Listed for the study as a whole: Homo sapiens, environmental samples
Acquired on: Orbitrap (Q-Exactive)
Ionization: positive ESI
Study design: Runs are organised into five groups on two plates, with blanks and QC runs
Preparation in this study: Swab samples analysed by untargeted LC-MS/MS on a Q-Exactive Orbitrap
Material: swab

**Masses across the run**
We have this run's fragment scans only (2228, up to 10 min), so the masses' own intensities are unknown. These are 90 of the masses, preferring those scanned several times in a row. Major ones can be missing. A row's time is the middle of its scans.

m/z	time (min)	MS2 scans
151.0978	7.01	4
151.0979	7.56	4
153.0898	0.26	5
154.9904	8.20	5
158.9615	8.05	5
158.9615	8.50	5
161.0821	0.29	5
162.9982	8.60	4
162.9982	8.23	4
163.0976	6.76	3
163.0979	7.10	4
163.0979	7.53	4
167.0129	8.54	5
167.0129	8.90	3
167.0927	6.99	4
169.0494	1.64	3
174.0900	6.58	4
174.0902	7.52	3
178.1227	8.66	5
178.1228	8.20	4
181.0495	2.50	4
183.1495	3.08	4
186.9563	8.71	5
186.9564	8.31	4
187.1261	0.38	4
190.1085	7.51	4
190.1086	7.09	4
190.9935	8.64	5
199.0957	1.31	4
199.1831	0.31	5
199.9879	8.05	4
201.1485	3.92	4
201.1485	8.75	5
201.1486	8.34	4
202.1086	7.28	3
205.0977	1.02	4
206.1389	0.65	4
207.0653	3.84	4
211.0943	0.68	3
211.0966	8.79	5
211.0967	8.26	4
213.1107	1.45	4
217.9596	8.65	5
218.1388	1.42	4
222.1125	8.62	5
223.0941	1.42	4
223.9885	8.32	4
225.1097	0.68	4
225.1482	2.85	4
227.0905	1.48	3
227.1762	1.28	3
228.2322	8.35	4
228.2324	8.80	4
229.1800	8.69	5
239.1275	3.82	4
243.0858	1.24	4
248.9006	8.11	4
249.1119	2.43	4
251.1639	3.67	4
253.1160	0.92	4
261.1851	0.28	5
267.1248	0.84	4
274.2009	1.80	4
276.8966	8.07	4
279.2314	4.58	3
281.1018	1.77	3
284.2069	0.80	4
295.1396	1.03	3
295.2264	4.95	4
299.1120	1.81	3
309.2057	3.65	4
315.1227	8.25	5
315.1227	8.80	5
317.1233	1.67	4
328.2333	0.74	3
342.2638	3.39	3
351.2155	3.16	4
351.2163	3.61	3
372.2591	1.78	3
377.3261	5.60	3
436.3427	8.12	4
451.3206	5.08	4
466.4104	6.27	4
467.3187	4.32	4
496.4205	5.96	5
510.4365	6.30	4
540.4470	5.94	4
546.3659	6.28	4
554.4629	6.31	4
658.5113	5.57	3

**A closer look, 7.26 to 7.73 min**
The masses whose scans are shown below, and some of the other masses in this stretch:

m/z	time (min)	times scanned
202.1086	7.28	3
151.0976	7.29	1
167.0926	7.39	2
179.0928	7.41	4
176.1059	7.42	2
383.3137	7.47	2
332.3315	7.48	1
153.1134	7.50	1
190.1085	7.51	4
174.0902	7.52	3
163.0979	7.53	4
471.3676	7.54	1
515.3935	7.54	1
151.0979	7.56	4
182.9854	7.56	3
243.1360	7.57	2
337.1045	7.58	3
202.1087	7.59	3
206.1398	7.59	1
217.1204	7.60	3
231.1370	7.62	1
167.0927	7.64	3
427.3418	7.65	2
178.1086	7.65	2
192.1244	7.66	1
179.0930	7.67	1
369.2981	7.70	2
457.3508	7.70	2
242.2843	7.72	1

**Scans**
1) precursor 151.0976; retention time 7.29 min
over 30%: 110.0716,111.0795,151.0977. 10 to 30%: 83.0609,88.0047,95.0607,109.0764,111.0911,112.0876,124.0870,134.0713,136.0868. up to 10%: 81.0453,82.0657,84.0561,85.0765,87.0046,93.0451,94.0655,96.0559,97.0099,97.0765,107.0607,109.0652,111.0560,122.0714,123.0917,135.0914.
The ion is C7H11N4+.
Peaks:
  82.0657 C5H8N+ (loss of C2H3N3)
  83.0609 C4H7N2+ (loss of C3H4N2)
  84.0561 C3H6N3+ (loss of C4H5N)
  85.0765 C4H9N2+ (loss of C3H2N2)
  93.0451 C5H5N2+ (loss of C2H6N2)
  95.0607 C5H7N2+ (loss of C2H4N2)
  97.0765 C5H9N2+ (loss of C2H2N2)
  107.0607 C6H7N2+ (loss of CH4N2)
  109.0764 C6H9N2+ (loss of CH2N2)
  110.0716 C5H8N3+ (loss of C2H3N)
  111.0911 C6H11N2+ (loss of CN2)
  112.0876 C5H10N3+ (loss of C2HN)
  122.0714 C6H8N3+ (loss of CH3N)
  124.0870 C6H10N3+ (loss of HCN)
  134.0713 C7H8N3+ (loss of NH3)
  151.0977 precursor

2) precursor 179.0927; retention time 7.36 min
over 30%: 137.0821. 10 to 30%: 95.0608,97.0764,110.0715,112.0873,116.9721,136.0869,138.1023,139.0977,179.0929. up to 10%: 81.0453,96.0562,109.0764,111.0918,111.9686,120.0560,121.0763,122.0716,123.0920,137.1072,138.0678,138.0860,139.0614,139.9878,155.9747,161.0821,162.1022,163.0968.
C8H11N4O+; most likely C8H10N4O as [M+H]+. No structure assigned.
Peaks:
  81.0453 C4H5N2+ (loss of C4H6N2O)
  95.0608 C5H7N2+ (loss of C3H4N2O)
  96.0562 C4H6N3+ (loss of C4H5NO)
  97.0764 C5H9N2+ (loss of C3H2N2O)
  109.0764 C6H9N2+ (loss of C2H2N2O)
  110.0715 C5H8N3+ (loss of C3H3NO)
  111.0918 C6H11N2+ (loss of C2N2O)
  112.0873 C5H10N3+ (loss of C3HNO)
  120.0560 C6H6N3+ (loss of C2H5NO)
  121.0763 C7H9N2+ (loss of CH2N2O)
  122.0716 C6H8N3+ (loss of C2H3NO)
  136.0869 C7H10N3+ (loss of HNCO)
  137.0821 C6H9N4+ (loss of C2H2O)
  139.0614 C5H7N4O+ (loss of C3H4)
  161.0821 C8H9N4+ (loss of H2O)
  179.0929 precursor

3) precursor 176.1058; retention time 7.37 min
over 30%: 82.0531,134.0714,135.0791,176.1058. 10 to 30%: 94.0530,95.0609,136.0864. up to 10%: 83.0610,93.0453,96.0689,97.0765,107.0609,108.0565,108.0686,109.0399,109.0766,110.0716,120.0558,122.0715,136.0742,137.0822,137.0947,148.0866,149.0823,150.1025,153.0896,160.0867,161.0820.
By mass alone: 137.0822 C6H9N4+, 136.0864 C7H10N3+, 134.0714 C7H8N3+, 122.0715 C6H8N3+, 120.0558 C6H6N3+.

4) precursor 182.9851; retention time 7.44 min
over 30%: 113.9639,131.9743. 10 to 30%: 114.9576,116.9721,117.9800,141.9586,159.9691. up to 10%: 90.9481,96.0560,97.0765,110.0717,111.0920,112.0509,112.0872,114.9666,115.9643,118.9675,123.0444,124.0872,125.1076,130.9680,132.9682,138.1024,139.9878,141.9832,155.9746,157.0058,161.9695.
Reads as inorganic or metal-containing ion.

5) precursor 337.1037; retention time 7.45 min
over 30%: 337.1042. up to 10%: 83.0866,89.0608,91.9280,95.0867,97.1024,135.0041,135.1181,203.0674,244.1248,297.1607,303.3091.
The ion is C18H18NaO5+. This scan alone may not settle the call.

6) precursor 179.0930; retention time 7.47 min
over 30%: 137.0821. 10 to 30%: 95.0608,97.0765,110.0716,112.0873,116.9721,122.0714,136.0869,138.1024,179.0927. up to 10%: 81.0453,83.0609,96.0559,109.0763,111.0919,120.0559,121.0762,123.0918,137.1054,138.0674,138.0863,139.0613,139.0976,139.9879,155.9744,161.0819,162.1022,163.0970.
C8H11N4O+; most likely C8H10N4O as [M+H]+. No structure assigned.
Peaks:
  81.0453 C4H5N2+ (loss of C4H6N2O)
  83.0609 C4H7N2+ (loss of C4H4N2O)
  95.0608 C5H7N2+ (loss of C3H4N2O)
  96.0559 C4H6N3+ (loss of C4H5NO)
  97.0765 C5H9N2+ (loss of C3H2N2O)
  109.0763 C6H9N2+ (loss of C2H2N2O)
  110.0716 C5H8N3+ (loss of C3H3NO)
  111.0919 C6H11N2+ (loss of C2N2O)
  112.0873 C5H10N3+ (loss of C3HNO)
  120.0559 C6H6N3+ (loss of C2H5NO)
  121.0762 C7H9N2+ (loss of CH2N2O)
  122.0714 C6H8N3+ (loss of C2H3NO)
  136.0869 C7H10N3+ (loss of HNCO)
  137.0821 C6H9N4+ (loss of C2H2O)
  139.0613 C5H7N4O+ (loss of C3H4)
  161.0819 C8H9N4+ (loss of H2O)
  179.0927 precursor

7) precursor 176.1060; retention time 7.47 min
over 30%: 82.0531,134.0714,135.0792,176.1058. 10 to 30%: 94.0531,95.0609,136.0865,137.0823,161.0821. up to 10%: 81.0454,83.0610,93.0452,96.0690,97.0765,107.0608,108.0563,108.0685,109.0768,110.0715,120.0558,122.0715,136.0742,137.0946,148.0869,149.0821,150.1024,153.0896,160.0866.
Best ion formula, uncertain: C11H14NO+. This scan alone may not settle the call.

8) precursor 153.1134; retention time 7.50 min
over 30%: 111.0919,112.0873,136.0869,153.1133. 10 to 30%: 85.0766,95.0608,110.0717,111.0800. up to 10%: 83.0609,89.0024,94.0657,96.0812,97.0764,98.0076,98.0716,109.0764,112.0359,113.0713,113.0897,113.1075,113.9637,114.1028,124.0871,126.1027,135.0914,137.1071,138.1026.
The ion is C7H13N4+.
Peaks:
  83.0609 C4H7N2+ (loss of C3H6N2)
  85.0766 C4H9N2+ (loss of C3H4N2)
  95.0608 C5H7N2+ (loss of C2H6N2)
  97.0764 C5H9N2+ (loss of C2H4N2)
  109.0764 C6H9N2+ (loss of CH4N2)
  110.0717 C5H8N3+ (loss of C2H5N)
  111.0919 C6H11N2+ (loss of CH2N2)
  112.0873 C5H10N3+ (loss of C2H3N)
  114.1028 C5H12N3+ (loss of C2HN)
  136.0869 C7H10N3+ (loss of NH3)
  153.1133 precursor

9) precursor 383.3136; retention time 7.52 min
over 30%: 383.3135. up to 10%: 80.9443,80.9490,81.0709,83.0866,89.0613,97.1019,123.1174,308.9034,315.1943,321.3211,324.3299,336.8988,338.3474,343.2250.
By mass alone: 123.1174 C9H15+, 97.1019 C7H13+.

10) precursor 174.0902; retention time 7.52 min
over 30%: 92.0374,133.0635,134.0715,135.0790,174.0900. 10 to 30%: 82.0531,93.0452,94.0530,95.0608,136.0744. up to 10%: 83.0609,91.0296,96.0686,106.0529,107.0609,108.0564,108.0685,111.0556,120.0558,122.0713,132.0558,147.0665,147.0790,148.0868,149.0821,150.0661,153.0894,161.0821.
By mass alone: 134.0715 C7H8N3+, 132.0558 C7H6N3+, 120.0558 C6H6N3+, 107.0609 C6H7N2+.

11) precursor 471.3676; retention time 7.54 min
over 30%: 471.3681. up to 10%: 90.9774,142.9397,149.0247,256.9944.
Best ion formula, uncertain: C27H51O6+.

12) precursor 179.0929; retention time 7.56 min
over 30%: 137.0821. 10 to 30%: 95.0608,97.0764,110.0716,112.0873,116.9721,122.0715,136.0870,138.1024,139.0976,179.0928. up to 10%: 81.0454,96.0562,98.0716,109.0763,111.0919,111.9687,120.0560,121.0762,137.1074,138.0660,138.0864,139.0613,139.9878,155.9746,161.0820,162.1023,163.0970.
C8H11N4O+; most likely C8H10N4O as [M+H]+. No structure assigned.
Peaks:
  81.0454 C4H5N2+ (loss of C4H6N2O)
  95.0608 C5H7N2+ (loss of C3H4N2O)
  96.0562 C4H6N3+ (loss of C4H5NO)
  97.0764 C5H9N2+ (loss of C3H2N2O)
  98.0716 C4H8N3+ (loss of C4H3NO)
  109.0763 C6H9N2+ (loss of C2H2N2O)
  110.0716 C5H8N3+ (loss of C3H3NO)
  111.0919 C6H11N2+ (loss of C2N2O)
  112.0873 C5H10N3+ (loss of C3HNO)
  120.0560 C6H6N3+ (loss of C2H5NO)
  121.0762 C7H9N2+ (loss of CH2N2O)
  122.0715 C6H8N3+ (loss of C2H3NO)
  136.0870 C7H10N3+ (loss of HNCO)
  137.0821 C6H9N4+ (loss of C2H2O)
  138.0660 C6H8N3O+ (loss of C2H3N)
  139.0613 C5H7N4O+ (loss of C3H4)
  161.0820 C8H9N4+ (loss of H2O)
  179.0928 precursor

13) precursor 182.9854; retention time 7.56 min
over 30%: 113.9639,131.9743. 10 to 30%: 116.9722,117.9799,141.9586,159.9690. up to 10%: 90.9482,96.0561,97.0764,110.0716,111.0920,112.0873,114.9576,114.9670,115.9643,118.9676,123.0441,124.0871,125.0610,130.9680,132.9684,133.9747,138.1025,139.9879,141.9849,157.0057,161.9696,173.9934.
Reads as inorganic or metal-containing ion.

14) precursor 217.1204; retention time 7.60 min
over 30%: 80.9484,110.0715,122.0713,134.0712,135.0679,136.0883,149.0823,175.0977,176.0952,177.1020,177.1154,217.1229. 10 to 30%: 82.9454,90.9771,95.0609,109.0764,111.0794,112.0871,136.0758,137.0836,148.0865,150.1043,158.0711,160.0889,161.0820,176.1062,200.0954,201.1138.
By mass alone: 158.0711 C9H8N3+, 149.0823 C7H9N4+, 148.0865 C8H10N3+, 134.0712 C7H8N3+, 122.0713 C6H8N3+, 112.0871 C5H10N3+, 110.0715 C5H8N3+, 109.0764 C6H9N2+, 95.0609 C5H7N2+.

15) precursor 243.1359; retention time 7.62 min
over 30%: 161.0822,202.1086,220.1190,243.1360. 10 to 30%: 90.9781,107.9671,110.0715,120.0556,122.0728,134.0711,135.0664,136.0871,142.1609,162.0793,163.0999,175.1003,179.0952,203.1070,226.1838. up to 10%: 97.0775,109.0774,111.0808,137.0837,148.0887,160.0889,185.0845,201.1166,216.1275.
The ion is C12H15N6+. This ion alone may not settle the call.
Peaks:
  110.0715 C5H8N3+
  120.0556 C6H6N3+
  134.0711 C7H8N3+
  136.0871 C7H10N3+
  161.0822 C8H9N4+ (loss of C4H6N2)
  202.1086 C10H12N5+ (loss of C2H3N)
  243.1360 precursor

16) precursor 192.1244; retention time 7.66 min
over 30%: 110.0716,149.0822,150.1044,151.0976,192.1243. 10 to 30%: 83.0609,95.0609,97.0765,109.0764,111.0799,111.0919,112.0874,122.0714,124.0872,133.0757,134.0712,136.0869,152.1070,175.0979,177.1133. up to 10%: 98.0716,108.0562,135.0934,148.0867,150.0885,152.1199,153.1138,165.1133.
The ion is C9H14N5+.
Peaks:
  83.0609 C4H7N2+
  95.0609 C5H7N2+ (loss of C4H7N3)
  97.0765 C5H9N2+ (loss of C4H5N3)
  98.0716 C4H8N3+ (loss of C5H6N2)
  108.0562 C5H6N3+ (loss of C4H8N2)
  109.0764 C6H9N2+ (loss of C3H5N3)
  110.0716 C5H8N3+ (loss of C4H6N2)
  111.0919 C6H11N2+ (loss of C3H3N3)
  112.0874 C5H10N3+ (loss of C4H4N2)
  122.0714 C6H8N3+ (loss of C3H6N2)
  124.0872 C6H10N3+ (loss of C3H4N2)
  133.0757 C8H9N2+ (loss of CH5N3)
  134.0712 C7H8N3+ (loss of C2H6N2)
  136.0869 C7H10N3+ (loss of C2H4N2)
  148.0867 C8H10N3+ (loss of CH4N2)
  149.0822 C7H9N4+ (loss of C2H5N)
  151.0976 C7H11N4+ (loss of C2H3N)
  153.1138 C7H13N4+ (loss of C2HN)
  165.1133 C8H13N4+ (loss of HCN)
  175.0979 C9H11N4+ (loss of NH3)
  192.1243 precursor

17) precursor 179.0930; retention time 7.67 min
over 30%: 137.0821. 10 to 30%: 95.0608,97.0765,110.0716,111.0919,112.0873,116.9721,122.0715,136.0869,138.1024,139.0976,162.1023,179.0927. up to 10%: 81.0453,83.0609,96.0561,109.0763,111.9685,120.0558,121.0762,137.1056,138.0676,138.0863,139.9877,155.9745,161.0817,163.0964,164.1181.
C8H11N4O+; most likely C8H10N4O as [M+H]+. No structure assigned.
Peaks:
  81.0453 C4H5N2+ (loss of C4H6N2O)
  83.0609 C4H7N2+ (loss of C4H4N2O)
  95.0608 C5H7N2+ (loss of C3H4N2O)
  96.0561 C4H6N3+ (loss of C4H5NO)
  97.0765 C5H9N2+ (loss of C3H2N2O)
  109.0763 C6H9N2+ (loss of C2H2N2O)
  110.0716 C5H8N3+ (loss of C3H3NO)
  111.0919 C6H11N2+ (loss of C2N2O)
  112.0873 C5H10N3+ (loss of C3HNO)
  120.0558 C6H6N3+ (loss of C2H5NO)
  121.0762 C7H9N2+ (loss of CH2N2O)
  122.0715 C6H8N3+ (loss of C2H3NO)
  136.0869 C7H10N3+ (loss of HNCO)
  137.0821 C6H9N4+ (loss of C2H2O)
  161.0817 C8H9N4+ (loss of H2O)
  179.0927 precursor

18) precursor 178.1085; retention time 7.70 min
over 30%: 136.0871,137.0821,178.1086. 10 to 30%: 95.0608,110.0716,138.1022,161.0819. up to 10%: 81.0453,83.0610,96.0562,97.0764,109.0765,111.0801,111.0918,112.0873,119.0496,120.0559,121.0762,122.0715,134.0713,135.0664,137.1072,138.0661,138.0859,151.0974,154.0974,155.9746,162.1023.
The ion is C8H12N5+.
Peaks:
  81.0453 C4H5N2+ (loss of C4H7N3)
  95.0608 C5H7N2+ (loss of C3H5N3)
  96.0562 C4H6N3+ (loss of C4H6N2)
  97.0764 C5H9N2+ (loss of C3H3N3)
  109.0765 C6H9N2+ (loss of C2H3N3)
  110.0716 C5H8N3+ (loss of C3H4N2)
  111.0918 C6H11N2+ (loss of C2HN3)
  112.0873 C5H10N3+ (loss of C3H2N2)
  120.0559 C6H6N3+ (loss of C2H6N2)
  121.0762 C7H9N2+ (loss of CH3N3)
  122.0715 C6H8N3+ (loss of C2H4N2)
  134.0713 C7H8N3+ (loss of CH4N2)
  136.0871 C7H10N3+ (loss of CH2N2)
  137.0821 C6H9N4+ (loss of C2H3N)
  138.1022 C7H12N3+ (loss of CN2)
  151.0974 C7H11N4+ (loss of HCN)
  161.0819 C8H9N4+ (loss of NH3)
  178.1086 precursor

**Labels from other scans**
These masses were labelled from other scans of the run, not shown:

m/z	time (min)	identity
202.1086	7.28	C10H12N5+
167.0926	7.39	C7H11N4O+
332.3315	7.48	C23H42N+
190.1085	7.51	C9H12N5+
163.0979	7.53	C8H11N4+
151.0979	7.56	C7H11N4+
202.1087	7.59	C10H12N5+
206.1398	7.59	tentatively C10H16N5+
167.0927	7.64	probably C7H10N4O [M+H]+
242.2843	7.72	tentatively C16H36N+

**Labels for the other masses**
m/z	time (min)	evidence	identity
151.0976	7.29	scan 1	C7H11N4+
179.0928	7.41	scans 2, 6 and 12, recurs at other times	probably C8H10N4O [M+H]+ (perhaps background, or a peak's tail)
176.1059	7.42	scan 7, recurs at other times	tentatively C11H14NO+ (perhaps background, or a peak's tail)
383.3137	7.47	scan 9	unknown
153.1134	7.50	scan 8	C7H13N4+
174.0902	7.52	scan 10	unknown
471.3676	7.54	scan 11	tentatively C27H51O6+
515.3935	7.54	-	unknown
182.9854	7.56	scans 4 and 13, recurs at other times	probably an inorganic or metal-containing ion (perhaps background, or a peak's tail)
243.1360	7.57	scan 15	probably C12H15N6+
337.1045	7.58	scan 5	probably C18H18NaO5+
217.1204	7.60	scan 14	unknown
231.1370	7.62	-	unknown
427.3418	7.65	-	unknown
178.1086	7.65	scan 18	C8H12N5+
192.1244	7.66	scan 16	C9H14N5+
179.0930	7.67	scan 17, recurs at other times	probably C8H10N4O [M+H]+ (perhaps background, or a peak's tail)
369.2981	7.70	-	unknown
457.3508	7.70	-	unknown